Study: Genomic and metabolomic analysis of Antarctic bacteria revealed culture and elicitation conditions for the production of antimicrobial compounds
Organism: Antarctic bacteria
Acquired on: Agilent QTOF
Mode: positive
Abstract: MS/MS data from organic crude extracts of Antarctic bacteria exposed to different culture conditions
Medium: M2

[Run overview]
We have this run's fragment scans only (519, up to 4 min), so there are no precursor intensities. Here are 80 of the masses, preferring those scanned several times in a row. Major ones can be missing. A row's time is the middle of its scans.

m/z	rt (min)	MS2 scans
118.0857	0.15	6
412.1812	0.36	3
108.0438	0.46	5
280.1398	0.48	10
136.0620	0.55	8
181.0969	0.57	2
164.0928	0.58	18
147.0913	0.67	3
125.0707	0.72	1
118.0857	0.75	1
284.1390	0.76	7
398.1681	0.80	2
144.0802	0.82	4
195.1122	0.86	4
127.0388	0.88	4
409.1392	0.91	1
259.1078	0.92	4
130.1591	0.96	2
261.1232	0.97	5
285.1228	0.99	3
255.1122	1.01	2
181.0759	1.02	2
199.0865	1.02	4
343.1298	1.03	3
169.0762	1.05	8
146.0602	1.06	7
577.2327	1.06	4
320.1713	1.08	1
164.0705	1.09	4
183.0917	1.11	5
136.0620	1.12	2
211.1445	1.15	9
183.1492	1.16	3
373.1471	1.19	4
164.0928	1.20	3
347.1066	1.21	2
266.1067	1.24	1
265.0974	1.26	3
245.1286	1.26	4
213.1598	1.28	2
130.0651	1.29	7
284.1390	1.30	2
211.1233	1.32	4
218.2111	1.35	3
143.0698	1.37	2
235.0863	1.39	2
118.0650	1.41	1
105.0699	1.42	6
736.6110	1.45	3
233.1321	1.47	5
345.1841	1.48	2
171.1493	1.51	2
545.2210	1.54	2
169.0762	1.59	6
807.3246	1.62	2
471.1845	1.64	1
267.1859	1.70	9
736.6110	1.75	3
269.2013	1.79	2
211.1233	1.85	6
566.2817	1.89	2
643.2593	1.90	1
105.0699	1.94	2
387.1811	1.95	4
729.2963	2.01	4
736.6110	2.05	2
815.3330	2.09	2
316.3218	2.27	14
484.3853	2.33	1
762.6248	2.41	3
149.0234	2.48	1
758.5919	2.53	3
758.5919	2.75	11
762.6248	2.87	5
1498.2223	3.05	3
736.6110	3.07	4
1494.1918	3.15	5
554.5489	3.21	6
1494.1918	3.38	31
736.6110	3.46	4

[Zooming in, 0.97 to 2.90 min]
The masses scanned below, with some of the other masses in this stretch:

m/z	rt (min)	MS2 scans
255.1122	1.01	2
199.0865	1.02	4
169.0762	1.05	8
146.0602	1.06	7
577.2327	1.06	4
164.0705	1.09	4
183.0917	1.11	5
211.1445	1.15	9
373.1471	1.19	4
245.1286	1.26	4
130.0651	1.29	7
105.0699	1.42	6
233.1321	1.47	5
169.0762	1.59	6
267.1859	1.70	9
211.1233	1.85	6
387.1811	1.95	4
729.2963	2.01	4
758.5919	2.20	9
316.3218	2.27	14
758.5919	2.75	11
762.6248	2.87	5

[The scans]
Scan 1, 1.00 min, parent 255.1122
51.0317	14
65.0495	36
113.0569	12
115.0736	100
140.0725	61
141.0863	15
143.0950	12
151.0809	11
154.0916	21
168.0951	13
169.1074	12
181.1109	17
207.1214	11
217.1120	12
Ion formula probably C15H15N2O2+. This ion alone may not settle the call. Some main peaks are unassigned, so the spectrum may be mixed.

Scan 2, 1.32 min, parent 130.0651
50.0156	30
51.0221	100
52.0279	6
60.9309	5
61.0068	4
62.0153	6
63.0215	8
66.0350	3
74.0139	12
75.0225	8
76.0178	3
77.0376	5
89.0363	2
C9H7N, seen as [M+H]+. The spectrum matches Quinoline, c1ccc2ncccc2c1 (MSI level 2). Compound class: Organoheterocyclic compounds / Quinolines and derivatives.
Peaks: 51.0221 C4H3+ loss of C5H5N; 63.0215 C5H3+ loss of C4H5N; 77.0376 C6H5+ phenyl

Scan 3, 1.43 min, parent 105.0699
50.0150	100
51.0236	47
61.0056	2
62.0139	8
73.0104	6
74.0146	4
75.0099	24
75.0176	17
Ion formula C8H9+; adduct and structure open. Estimated probability 1.00.
Peaks: 51.0236 C4H3+ loss of C4H6

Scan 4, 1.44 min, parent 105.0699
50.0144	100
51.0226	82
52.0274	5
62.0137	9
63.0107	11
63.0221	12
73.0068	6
Ion formula C8H9+; adduct and structure open. Estimated probability 1.00.
Peaks: 51.0226 C4H3+ loss of C4H6; 63.0221 C5H3+ loss of C3H6

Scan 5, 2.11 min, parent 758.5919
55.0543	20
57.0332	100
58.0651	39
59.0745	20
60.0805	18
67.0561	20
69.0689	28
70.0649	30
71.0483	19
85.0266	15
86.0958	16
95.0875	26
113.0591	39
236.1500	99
DGTS or DGTA betaine lipid; DGTS 36:5; C46H79NO7; [M+H]+. Only the total of carbons and double bonds is known.
Peaks: 55.0543 C4H7+; 57.0332 C3H5O+; 58.0651 C3H8N+; 69.0689 C5H9+; 70.0649 C4H8N+; 71.0483 C4H7O+; 85.0266 C4H5O2+; 113.0591 C6H9O2+; 236.1500 C10H22NO5+

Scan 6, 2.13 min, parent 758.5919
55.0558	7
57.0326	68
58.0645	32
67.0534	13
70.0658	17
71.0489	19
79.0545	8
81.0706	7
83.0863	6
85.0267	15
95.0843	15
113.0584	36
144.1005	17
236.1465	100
[M+H]+ of DGTS 36:5, C46H79NO7 (rule-based lipid annotation). Sum composition; the individual chains are not resolved.
Peaks: 57.0326 C3H5O+; 58.0645 C3H8N+; 67.0534 C5H7+; 70.0658 C4H8N+; 71.0489 C4H7O+; 79.0545 C6H7+; 81.0706 C6H9+; 83.0863 C6H11+; 85.0267 C4H5O2+; 95.0843 C7H11+; 113.0584 C6H9O2+; 144.1005 C7H14NO2+; 236.1465 C10H22NO5+

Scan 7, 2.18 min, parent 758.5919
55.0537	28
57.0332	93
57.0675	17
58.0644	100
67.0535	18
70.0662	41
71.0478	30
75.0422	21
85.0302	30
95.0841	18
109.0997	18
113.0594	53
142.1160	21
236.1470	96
Level 3: DGTS 36:5 | C46H79NO7 | [M+H]+.
Peaks: 55.0537 C4H7+; 57.0332 C3H5O+; 58.0644 C3H8N+; 67.0535 C5H7+; 70.0662 C4H8N+; 71.0478 C4H7O+; 75.0422 C3H7O2+; 95.0841 C7H11+; 109.0997 C8H13+; 113.0594 C6H9O2+; 236.1470 C10H22NO5+

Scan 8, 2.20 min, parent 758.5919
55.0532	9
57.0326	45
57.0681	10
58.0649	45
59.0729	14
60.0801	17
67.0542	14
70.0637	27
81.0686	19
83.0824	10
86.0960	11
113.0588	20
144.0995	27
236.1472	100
DGTS 36:5, C46H79NO7, [M+H]+; DGTS or DGTA betaine lipid by its class-specific fragments. Sum composition; the individual chains are not resolved.
Peaks: 55.0532 C4H7+; 57.0326 C3H5O+; 57.0681 C4H9+; 58.0649 C3H8N+; 67.0542 C5H7+; 70.0637 C4H8N+; 81.0686 C6H9+; 113.0588 C6H9O2+; 236.1472 C10H22NO5+

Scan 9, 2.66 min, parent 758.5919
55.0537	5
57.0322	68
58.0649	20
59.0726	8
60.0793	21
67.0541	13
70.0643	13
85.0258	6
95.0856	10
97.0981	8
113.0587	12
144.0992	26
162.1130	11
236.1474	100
Low-mass fragments fit 95.0856 C7H11+, 70.0643 C4H8N+, 67.0541 C5H7+, 60.0793 C3H10N+, 58.0649 C3H8N+, 57.0322 C3H5O+.

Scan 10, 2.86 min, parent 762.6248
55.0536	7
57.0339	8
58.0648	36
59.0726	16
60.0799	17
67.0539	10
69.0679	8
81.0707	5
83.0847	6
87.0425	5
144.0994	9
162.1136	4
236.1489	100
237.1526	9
Ion formula probably C46H84NO7+. Estimated probability 0.55.
Peaks: 55.0536 C4H7+; 57.0339 C3H5O+; 58.0648 C3H8N+; 60.0799 C3H10N+; 67.0539 C5H7+; 81.0707 C6H9+; 83.0847 C6H11+; 87.0425 C4H7O2+; 162.1136 C7H16NO3+; 236.1489 C10H22NO5+

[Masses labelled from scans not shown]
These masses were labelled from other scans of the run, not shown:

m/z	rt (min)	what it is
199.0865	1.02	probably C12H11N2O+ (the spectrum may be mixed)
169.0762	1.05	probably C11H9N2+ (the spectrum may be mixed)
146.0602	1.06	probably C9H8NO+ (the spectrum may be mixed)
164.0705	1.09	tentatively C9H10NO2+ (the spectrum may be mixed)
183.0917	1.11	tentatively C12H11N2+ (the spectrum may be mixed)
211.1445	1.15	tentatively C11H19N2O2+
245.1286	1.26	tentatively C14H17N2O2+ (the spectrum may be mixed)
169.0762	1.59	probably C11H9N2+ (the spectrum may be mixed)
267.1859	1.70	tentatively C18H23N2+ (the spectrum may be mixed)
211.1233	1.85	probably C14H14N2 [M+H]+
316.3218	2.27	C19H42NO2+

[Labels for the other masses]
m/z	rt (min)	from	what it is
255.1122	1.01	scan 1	tentatively C15H15N2O2+ (the spectrum may be mixed)
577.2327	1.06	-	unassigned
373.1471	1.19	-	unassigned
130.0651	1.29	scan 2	putatively Quinoline, C9H7N [M+H]+
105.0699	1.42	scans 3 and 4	C8H9+
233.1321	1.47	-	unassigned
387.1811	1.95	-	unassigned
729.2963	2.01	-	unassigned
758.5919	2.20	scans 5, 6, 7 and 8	DGTS 36:5, C46H79NO7 [M+H]+
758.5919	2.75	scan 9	unassigned
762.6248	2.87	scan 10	tentatively C46H84NO7+